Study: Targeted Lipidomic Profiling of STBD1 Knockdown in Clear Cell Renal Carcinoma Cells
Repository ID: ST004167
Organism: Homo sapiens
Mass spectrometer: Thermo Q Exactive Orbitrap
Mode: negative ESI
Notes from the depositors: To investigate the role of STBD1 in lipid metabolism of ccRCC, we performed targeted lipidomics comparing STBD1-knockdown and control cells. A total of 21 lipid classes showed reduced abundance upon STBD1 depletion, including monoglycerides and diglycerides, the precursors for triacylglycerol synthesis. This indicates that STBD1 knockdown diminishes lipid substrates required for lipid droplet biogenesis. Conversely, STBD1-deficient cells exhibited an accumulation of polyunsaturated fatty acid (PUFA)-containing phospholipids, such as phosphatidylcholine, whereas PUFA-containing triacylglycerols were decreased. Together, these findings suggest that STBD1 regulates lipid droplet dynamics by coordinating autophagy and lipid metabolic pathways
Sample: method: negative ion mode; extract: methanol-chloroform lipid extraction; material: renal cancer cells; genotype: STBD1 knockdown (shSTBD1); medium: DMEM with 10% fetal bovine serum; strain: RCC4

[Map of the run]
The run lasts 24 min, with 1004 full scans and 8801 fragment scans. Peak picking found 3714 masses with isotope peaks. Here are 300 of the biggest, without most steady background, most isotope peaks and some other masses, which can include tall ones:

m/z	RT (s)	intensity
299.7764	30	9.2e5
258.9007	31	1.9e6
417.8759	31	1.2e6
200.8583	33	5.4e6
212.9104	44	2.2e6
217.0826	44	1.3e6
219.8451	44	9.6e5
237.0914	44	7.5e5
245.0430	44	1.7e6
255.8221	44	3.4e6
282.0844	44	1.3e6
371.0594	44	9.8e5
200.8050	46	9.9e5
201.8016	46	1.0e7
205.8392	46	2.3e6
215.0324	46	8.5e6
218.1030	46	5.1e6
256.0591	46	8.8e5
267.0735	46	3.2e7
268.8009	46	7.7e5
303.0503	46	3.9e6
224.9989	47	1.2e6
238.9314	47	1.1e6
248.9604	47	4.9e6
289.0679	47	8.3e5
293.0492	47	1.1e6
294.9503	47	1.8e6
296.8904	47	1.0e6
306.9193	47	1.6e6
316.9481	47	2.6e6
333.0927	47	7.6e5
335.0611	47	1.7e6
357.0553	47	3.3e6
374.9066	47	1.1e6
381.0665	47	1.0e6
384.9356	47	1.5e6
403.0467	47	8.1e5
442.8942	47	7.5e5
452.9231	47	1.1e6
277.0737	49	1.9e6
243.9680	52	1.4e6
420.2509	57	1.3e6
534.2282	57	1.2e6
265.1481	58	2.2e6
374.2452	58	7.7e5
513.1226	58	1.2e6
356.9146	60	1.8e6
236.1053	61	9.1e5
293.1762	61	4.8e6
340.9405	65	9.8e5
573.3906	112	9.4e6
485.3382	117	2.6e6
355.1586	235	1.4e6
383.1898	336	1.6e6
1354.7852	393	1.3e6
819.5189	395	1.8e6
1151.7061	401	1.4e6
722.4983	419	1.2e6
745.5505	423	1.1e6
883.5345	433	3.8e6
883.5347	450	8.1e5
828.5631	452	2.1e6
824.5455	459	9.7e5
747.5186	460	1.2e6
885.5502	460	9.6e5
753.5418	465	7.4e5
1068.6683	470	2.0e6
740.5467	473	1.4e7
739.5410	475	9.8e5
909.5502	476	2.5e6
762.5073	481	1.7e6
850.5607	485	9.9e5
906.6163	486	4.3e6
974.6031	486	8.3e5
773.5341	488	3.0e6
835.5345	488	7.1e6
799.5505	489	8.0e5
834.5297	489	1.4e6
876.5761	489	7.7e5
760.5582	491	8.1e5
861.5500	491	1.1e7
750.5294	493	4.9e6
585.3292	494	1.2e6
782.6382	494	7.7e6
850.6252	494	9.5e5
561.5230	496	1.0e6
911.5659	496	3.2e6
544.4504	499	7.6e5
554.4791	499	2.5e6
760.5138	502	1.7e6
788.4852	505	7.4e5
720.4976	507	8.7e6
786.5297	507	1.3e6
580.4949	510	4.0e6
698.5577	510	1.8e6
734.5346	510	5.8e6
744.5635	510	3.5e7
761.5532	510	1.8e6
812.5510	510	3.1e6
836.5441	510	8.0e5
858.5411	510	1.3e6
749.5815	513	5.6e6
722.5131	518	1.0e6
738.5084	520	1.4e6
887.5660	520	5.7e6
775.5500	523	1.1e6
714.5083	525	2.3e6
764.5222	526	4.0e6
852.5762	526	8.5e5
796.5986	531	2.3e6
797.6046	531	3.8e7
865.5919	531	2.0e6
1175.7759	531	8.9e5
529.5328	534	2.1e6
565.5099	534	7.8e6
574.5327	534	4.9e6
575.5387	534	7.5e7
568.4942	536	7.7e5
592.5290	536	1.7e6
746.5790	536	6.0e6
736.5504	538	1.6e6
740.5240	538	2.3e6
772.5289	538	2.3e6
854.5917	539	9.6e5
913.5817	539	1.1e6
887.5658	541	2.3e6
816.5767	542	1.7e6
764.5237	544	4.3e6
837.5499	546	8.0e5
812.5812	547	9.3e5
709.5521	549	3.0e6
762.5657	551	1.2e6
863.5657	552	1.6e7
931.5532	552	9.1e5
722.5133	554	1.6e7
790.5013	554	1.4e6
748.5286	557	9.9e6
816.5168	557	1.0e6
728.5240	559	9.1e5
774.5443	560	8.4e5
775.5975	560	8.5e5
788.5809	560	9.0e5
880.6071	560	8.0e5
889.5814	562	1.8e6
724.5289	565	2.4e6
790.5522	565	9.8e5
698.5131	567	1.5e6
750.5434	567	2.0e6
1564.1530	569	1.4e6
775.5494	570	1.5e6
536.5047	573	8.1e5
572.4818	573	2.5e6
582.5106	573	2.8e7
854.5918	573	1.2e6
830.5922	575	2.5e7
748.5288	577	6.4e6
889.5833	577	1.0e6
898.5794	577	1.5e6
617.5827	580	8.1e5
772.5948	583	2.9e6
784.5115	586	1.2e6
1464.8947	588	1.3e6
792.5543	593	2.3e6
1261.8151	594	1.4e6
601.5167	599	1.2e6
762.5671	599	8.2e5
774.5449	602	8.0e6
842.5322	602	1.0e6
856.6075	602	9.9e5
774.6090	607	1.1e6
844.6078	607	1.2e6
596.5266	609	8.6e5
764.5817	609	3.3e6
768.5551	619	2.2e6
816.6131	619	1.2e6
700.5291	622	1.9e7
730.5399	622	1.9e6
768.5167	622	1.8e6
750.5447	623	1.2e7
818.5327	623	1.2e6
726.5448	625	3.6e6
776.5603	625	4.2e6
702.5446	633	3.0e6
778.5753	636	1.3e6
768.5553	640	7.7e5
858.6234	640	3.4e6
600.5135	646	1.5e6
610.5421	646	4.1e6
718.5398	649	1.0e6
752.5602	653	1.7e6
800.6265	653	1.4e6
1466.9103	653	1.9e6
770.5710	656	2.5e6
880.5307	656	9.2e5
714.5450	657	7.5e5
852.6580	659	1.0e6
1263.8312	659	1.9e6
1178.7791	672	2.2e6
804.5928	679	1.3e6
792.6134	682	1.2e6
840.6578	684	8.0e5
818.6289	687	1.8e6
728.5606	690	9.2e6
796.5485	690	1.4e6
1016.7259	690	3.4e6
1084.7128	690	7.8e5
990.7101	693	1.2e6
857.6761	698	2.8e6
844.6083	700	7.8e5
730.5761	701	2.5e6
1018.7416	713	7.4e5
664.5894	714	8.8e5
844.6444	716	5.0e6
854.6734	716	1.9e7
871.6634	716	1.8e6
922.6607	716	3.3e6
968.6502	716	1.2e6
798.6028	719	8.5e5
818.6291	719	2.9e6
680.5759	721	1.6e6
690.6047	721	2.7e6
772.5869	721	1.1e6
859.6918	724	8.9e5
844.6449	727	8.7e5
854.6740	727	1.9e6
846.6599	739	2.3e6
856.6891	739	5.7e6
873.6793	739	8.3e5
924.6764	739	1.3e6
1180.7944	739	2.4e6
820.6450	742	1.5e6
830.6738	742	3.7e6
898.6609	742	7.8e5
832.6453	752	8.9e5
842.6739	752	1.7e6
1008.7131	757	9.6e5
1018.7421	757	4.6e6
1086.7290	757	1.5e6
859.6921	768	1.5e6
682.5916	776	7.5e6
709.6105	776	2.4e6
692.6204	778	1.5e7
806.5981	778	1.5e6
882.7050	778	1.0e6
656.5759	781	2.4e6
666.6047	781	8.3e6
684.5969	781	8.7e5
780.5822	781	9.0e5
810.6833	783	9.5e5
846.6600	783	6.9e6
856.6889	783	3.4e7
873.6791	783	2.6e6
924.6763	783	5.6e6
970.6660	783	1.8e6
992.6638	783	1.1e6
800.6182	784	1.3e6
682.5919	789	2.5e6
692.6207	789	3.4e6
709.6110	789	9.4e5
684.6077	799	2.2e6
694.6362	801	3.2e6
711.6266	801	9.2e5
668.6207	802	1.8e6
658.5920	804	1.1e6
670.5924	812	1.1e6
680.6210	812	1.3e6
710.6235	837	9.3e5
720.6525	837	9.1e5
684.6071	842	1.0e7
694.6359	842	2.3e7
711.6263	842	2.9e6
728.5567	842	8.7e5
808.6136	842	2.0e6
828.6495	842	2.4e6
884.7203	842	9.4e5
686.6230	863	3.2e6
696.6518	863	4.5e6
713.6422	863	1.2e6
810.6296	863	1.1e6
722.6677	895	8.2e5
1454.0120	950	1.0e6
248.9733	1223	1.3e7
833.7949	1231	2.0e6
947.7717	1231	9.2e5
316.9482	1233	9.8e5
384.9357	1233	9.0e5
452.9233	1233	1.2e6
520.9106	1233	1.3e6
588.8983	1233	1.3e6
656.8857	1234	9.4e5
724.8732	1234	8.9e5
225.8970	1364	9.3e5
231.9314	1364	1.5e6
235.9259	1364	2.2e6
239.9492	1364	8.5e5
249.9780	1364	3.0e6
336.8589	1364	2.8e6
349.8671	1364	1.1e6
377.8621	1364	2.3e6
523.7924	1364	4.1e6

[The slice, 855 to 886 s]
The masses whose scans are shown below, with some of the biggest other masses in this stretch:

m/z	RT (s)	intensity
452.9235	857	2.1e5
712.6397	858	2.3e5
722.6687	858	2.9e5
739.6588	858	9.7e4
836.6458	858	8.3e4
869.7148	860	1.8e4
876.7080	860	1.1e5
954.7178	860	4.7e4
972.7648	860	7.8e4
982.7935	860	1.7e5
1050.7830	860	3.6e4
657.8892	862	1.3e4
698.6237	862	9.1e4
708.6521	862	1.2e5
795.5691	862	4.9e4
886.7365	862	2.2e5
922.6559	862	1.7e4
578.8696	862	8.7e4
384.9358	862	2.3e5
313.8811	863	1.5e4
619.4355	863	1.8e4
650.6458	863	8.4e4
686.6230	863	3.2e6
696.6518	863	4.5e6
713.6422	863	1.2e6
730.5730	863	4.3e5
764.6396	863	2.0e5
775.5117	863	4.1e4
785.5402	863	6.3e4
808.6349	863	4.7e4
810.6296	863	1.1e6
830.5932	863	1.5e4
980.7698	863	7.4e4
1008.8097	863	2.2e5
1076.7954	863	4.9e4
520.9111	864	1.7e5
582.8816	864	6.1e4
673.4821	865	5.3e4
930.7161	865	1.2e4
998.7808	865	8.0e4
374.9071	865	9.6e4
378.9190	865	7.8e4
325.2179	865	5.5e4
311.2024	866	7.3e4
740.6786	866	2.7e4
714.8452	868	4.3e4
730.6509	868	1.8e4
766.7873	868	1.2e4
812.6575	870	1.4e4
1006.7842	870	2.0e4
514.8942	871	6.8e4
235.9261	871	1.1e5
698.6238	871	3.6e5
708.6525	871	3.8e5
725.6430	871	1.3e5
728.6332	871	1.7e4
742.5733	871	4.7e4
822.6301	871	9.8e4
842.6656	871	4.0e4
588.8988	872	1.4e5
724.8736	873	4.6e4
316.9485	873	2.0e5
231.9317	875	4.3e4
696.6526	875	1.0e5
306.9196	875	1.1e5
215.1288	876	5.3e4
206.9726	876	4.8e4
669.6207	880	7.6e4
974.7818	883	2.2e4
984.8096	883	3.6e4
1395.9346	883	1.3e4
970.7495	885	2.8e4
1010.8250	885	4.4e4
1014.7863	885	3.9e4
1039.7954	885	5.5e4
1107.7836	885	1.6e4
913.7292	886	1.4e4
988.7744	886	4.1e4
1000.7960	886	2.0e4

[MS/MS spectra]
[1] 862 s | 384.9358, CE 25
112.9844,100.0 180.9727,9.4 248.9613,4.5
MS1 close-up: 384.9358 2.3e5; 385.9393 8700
Reads as salt cluster ion (C6O6F9Na2-).

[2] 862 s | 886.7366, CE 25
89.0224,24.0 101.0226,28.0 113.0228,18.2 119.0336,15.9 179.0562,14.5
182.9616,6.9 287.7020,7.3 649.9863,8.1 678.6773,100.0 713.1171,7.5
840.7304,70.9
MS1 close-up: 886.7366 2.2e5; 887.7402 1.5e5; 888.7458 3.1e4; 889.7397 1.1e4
Best ion formula, uncertain: C51H100NO10-.
Peak assignments:
840.7304: C50H98NO8- (loss of CH2O2)
678.6773: C44H88NO3-
179.0562: C6H11O6-

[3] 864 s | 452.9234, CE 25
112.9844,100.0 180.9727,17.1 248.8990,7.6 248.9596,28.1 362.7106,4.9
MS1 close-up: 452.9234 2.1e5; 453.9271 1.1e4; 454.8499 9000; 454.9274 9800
Reads as inorganic or metal-containing ion.

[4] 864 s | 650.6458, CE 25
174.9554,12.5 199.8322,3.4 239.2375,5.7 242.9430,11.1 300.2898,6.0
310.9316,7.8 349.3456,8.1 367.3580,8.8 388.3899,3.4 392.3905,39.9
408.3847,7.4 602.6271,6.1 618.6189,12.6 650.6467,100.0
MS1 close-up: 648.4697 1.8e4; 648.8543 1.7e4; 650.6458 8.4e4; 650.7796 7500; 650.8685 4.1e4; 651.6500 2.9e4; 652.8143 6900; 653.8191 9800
A weak lead: Cer 42:0;O2, C42H85NO3, [M-H]-.
Peak assignments:
650.6467: C42H84NO3- precursor
618.6189: C41H80NO2- (loss of CH4O)
408.3847: C26H50NO2-
392.3905: C26H50NO-
367.3580: C24H47O2-
300.2898: C18H38NO2-
239.2375: C16H31O-

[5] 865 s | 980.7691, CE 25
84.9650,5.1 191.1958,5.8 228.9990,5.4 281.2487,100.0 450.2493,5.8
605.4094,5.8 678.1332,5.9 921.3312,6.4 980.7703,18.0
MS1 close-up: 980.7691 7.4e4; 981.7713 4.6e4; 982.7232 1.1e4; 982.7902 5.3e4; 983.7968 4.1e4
Best ion formula, uncertain: C57H107NO9P-. Class: Glycerophospholipids.
Ranked candidates for C57H108NO9P [M-H]-:
CCCCCCCCC=CCCCCCCCC(=O)OCC(COP(=O)(O)OCCNC(=O)CCCCCCCCCCCCCCC)OC(=O)CCCCCCCC=CCCCCCCCC: 0.22
CCCCCCCCC=CCCCCCCCCCCCCCCCC(=O)OC(COC(=O)CCCCCCCC=CCCCCCCCC)COP(=O)(O)OCCNC(=O)CCCCCCC: 0.04
CCCCCCC=CCCCCCCCCCC(=O)OCC(COP(=O)(O)OCCNC(=O)CCCCCCC)OC(=O)CCCCCCCCCCCCCCCC=CCCCCCCCC: 0.04
CCCCCCCCC=CCCCCCCCCCCCCCCCC(=O)OC(COC(=O)CCCCC=CCCCCCCCCCCC)COP(=O)(O)OCCNC(=O)CCCCCCC: 0.04
not listed: 0.66
Peak assignments:
980.7703: C57H107NO9P- precursor
281.2487: C18H33O2-

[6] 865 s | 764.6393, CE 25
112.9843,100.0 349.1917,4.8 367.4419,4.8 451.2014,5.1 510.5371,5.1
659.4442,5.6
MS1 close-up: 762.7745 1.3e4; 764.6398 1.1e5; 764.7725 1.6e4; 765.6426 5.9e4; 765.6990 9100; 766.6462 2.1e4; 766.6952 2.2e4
Appears at about the same time as scan 4, and the two masses fit one molecule, C42H85NO3, as [M-H]- there and [M+CF3COO]- here. Without that clue: The ion is C44H87NNaO7-. This ion alone may not settle the call.

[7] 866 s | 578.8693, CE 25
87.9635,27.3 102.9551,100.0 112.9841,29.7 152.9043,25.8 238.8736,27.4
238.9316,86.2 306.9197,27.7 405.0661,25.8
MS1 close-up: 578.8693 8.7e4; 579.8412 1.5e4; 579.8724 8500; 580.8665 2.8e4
Reads as inorganic or metal-containing ion.

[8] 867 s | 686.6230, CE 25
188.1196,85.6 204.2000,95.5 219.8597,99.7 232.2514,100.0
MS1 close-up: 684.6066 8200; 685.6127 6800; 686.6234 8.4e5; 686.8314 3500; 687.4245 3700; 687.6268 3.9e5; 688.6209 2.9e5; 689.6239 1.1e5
Comes out with scan 4, and the two masses fit one molecule, C42H85NO3, as [M-H]- there and [M+Cl]- here. That would make the ion C42H85ClNO3-.

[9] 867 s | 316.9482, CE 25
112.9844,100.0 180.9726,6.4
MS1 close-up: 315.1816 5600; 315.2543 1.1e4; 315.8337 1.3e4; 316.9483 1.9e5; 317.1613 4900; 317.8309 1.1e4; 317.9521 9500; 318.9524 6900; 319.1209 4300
Reads as salt cluster ion (C5HO6F6Na2-).

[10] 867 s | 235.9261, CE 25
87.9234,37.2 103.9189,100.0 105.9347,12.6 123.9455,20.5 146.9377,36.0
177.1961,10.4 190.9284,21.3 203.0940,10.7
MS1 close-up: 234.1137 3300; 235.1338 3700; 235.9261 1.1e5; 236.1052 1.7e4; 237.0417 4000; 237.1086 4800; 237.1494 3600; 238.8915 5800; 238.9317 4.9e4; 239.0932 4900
Reads as inorganic or metal-containing ion.

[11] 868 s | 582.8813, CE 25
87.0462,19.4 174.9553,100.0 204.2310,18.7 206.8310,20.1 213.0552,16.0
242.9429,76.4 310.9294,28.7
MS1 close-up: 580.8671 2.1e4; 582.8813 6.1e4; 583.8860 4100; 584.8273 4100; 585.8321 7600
Reads as inorganic or metal-containing ion. A better scan would help confirm this.

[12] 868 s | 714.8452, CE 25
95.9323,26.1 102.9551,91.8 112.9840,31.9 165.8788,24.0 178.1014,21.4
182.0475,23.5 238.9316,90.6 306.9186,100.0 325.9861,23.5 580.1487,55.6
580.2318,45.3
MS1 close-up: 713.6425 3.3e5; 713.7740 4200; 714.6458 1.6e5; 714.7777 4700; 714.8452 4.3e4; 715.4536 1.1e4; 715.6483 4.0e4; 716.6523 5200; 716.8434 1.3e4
Reads as salt cluster ion (C10H10O20ClNa10-). The spectrum may be mixed.

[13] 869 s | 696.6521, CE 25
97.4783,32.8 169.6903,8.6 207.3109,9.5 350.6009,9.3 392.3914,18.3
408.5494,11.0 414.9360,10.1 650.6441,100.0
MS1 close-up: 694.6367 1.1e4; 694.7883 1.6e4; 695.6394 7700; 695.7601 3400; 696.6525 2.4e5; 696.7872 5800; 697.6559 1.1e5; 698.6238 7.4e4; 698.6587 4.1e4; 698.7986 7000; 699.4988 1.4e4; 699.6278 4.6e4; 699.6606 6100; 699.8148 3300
Comes out with scan 4, and the two masses fit one molecule, C42H85NO3, as [M-H]- there and [M+HCOO]- here. That would make the ion C43H86NO5-.
Peak assignments:
650.6441: C42H84NO3- (loss of CH2O2)

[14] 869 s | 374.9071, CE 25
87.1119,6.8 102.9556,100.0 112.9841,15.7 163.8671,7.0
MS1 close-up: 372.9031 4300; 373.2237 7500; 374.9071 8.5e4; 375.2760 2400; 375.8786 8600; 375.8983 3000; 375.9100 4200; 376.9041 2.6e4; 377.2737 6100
Reads as inorganic or metal-containing ion.

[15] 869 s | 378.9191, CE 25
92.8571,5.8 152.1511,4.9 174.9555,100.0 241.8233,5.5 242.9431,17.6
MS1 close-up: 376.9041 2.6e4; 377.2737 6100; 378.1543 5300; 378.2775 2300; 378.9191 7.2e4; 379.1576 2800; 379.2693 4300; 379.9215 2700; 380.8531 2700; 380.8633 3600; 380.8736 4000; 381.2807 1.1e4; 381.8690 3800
Reads as inorganic or metal-containing ion.

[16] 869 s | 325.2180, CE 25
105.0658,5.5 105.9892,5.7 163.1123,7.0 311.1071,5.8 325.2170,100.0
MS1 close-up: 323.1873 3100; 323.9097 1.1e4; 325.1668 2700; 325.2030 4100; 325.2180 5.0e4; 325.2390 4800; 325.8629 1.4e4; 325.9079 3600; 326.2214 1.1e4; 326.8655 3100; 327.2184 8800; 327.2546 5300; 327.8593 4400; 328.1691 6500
The ion is C22H29O2-. A better scan would help confirm this.

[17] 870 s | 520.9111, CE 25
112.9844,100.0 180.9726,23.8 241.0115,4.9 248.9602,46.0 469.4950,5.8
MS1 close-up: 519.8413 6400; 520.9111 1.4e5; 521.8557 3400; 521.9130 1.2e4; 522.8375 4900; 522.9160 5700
Reads as inorganic or metal-containing ion.

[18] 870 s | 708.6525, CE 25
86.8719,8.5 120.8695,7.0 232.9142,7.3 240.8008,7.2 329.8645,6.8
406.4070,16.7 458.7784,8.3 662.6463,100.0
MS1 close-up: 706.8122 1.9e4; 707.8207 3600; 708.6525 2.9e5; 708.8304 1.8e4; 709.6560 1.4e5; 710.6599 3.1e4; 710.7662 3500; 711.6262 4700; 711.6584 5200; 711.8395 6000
Best ion formula, uncertain: C44H86NO5-.
Peak assignments:
662.6463: C43H84NO3- (loss of CH2O2)

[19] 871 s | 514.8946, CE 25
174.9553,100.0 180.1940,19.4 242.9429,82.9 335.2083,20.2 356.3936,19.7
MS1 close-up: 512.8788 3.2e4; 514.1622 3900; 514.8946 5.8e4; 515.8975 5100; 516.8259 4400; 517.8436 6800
Reads as inorganic or metal-containing ion. A better scan would help confirm this.

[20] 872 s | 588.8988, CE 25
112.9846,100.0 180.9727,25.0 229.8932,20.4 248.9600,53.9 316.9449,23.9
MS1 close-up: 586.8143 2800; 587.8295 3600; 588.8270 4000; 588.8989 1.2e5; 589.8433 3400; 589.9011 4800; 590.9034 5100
Reads as inorganic or metal-containing ion.

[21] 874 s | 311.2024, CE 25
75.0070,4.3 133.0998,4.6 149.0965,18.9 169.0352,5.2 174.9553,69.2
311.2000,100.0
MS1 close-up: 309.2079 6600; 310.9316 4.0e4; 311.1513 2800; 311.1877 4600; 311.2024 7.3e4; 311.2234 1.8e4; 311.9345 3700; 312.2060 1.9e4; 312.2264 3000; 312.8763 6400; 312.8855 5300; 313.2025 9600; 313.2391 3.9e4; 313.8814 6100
Best ion formula, uncertain: C21H27O2-.

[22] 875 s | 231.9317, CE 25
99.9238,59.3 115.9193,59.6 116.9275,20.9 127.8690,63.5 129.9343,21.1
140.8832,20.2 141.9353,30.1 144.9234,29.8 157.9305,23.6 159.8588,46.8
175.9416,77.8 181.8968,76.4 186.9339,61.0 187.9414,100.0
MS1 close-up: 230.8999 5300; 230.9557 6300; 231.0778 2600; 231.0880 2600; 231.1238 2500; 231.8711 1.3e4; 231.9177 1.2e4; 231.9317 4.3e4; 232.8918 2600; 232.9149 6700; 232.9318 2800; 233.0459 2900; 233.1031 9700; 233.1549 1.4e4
Reads as inorganic or metal-containing ion.

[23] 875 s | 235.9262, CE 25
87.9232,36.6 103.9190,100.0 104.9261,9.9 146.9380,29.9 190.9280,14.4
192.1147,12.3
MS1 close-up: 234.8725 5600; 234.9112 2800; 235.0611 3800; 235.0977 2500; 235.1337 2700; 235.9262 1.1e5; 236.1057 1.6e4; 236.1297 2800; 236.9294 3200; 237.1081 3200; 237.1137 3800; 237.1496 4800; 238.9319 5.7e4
Reads as inorganic or metal-containing ion.

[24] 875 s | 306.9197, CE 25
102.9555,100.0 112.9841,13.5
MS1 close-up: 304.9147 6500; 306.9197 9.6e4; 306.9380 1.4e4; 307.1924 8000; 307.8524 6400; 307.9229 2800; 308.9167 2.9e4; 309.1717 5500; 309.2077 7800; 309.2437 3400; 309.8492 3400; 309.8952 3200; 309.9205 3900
Reads as inorganic or metal-containing ion.

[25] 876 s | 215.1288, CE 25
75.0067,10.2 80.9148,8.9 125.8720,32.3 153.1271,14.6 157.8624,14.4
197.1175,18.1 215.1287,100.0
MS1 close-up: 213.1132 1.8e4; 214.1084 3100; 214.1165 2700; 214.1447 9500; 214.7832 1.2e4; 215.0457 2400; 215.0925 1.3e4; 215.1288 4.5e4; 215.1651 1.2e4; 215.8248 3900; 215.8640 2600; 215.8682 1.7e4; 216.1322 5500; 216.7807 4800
The ion is C11H19O4-. A better scan would help confirm this.

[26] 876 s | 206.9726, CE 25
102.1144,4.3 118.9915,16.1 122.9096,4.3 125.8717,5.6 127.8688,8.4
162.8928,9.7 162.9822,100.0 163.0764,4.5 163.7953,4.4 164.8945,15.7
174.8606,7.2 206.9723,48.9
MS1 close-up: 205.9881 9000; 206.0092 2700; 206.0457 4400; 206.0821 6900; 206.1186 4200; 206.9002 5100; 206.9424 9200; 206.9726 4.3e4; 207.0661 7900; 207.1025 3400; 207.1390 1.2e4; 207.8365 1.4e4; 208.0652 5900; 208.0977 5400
Reads as inorganic or metal-containing ion.

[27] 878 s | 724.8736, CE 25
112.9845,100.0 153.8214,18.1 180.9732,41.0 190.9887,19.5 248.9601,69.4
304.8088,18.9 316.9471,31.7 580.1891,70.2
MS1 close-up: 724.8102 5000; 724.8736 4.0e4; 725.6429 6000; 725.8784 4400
Reads as salt cluster ion (C11H7O18F6Na8-).

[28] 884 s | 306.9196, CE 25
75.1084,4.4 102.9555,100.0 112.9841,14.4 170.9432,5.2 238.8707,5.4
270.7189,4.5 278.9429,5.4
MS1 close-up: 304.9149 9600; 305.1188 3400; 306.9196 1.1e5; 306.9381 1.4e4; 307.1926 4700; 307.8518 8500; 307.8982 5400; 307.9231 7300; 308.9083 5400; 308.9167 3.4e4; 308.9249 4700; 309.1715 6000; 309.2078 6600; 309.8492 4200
Reads as inorganic or metal-containing ion.

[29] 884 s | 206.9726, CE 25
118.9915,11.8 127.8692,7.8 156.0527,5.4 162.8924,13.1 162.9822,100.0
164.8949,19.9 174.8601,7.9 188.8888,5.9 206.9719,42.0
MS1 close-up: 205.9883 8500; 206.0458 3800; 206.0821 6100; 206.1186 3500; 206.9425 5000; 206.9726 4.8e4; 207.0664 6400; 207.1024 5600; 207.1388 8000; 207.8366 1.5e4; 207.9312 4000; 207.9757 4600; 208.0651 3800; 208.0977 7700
Reads as inorganic or metal-containing ion.

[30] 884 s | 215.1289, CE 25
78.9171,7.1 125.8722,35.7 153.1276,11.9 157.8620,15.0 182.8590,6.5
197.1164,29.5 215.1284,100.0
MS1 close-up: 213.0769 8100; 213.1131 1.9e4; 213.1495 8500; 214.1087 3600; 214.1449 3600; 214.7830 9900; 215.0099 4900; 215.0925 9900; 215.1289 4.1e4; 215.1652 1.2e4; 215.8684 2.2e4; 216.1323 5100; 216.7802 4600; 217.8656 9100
Best ion formula, uncertain: C11H19O4-. This ion alone may not settle the call.

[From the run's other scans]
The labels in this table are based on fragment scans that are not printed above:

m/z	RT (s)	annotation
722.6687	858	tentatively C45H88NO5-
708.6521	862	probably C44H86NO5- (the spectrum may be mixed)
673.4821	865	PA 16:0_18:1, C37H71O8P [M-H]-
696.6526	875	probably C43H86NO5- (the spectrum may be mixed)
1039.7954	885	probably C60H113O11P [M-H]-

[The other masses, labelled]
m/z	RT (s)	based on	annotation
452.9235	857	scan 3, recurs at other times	probably an inorganic or metal-containing ion (perhaps background, or a peak's tail)
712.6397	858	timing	probably [M+Cl]- of the molecule that gives 722.6687 (tentatively C44H87NO3)
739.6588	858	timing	probably [M+NO3]- of the molecule that gives 722.6687 (tentatively C44H87NO3)
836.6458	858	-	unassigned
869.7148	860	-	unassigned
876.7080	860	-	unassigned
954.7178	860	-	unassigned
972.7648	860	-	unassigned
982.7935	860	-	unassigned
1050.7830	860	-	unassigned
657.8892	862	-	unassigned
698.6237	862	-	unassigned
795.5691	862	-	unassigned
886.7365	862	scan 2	tentatively C51H100NO10-
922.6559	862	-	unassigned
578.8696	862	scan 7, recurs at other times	probably an inorganic or metal-containing ion (perhaps background, or a peak's tail)
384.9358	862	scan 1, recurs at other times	probably a salt cluster ion (perhaps background, or a peak's tail)
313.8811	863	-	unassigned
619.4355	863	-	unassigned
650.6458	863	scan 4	tentatively Cer 42:0;O2, C42H85NO3 [M-H]-
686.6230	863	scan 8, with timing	probably [M+Cl]- of the molecule that gives 650.6458 (tentatively Cer 42:0;O2)
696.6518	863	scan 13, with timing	probably [M+HCOO]- of the molecule that gives 650.6458 (tentatively Cer 42:0;O2)
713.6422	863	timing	probably [M+NO3]- of the molecule that gives 650.6458 (tentatively Cer 42:0;O2)
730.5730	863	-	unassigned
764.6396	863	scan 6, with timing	probably C44H87NNaO7-, though it may just be [M+CF3COO]- of the molecule that gives 650.6458 (tentatively Cer 42:0;O2)
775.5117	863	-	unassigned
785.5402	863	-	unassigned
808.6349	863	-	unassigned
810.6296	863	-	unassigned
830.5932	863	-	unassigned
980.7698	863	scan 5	tentatively C57H107NO9P-
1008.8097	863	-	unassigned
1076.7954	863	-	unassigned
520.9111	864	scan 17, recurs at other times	probably an inorganic or metal-containing ion (perhaps background, or a peak's tail)
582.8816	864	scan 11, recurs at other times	probably an inorganic or metal-containing ion (perhaps background, or a peak's tail)
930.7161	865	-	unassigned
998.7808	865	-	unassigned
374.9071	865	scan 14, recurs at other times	probably an inorganic or metal-containing ion (perhaps background, or a peak's tail)
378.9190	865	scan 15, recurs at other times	probably an inorganic or metal-containing ion (perhaps background, or a peak's tail)
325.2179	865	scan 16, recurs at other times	probably C22H29O2- (perhaps background, or a peak's tail)
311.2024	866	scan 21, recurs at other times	tentatively C21H27O2- (perhaps background, or a peak's tail)
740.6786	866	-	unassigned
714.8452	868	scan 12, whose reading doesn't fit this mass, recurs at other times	unassigned (perhaps background, or a peak's tail)
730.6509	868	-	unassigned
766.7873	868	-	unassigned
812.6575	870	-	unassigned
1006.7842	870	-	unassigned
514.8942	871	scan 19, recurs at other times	probably an inorganic or metal-containing ion (perhaps background, or a peak's tail)
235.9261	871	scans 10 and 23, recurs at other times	probably an inorganic or metal-containing ion (perhaps background, or a peak's tail)
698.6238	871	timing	probably [M+Cl]- of the molecule that gives 708.6525 (tentatively C43H85NO3)
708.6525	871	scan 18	tentatively C44H86NO5-, which with 698.6238 and 725.6430 fits [M+HCOO]- of C43H85NO3
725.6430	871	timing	probably [M+NO3]- of the molecule that gives 708.6525 (tentatively C43H85NO3)
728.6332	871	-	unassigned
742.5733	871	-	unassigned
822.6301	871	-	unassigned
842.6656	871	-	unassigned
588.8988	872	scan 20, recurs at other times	probably an inorganic or metal-containing ion (perhaps background, or a peak's tail)
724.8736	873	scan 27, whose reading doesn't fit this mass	unassigned
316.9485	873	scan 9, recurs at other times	probably a salt cluster ion (perhaps background, or a peak's tail)
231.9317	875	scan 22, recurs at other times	probably an inorganic or metal-containing ion (perhaps background, or a peak's tail)
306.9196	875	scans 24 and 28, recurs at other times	probably an inorganic or metal-containing ion (perhaps background, or a peak's tail)
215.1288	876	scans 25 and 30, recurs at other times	probably C11H19O4- (perhaps background, or a peak's tail)
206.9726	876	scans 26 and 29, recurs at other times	probably an inorganic or metal-containing ion (perhaps background, or a peak's tail)
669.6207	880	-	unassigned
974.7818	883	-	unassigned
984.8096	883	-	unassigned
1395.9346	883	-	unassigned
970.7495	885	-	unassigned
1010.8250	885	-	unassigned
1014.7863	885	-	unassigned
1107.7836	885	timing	probably [M-H+HCOONa]- of the molecule that gives 1039.7954 (C60H113O11P)
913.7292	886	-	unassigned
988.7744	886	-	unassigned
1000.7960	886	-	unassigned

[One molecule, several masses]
- At 858 s, 3 masses probably come from one molecule, C44H87NO3: 722.6687 [M+HCOO]-, 712.6397 [M+Cl]- and 739.6588 [M+NO3]-.
- At 863 s, 4 masses probably come from one molecule, tentatively Cer 42:0;O2 (C42H85NO3): 650.6458 [M-H]-, 696.6518 [M+HCOO]-, 686.6230 [M+Cl]- and 713.6422 [M+NO3]-.
- At 871 s, 3 masses probably come from one molecule, C43H85NO3: 708.6525 [M+HCOO]-, 698.6238 [M+Cl]- and 725.6430 [M+NO3]-.
- At 885 s, 2 masses probably come from one molecule, C60H113O11P: 1039.7954 [M-H]- and 1107.7836 [M-H+HCOONa]-.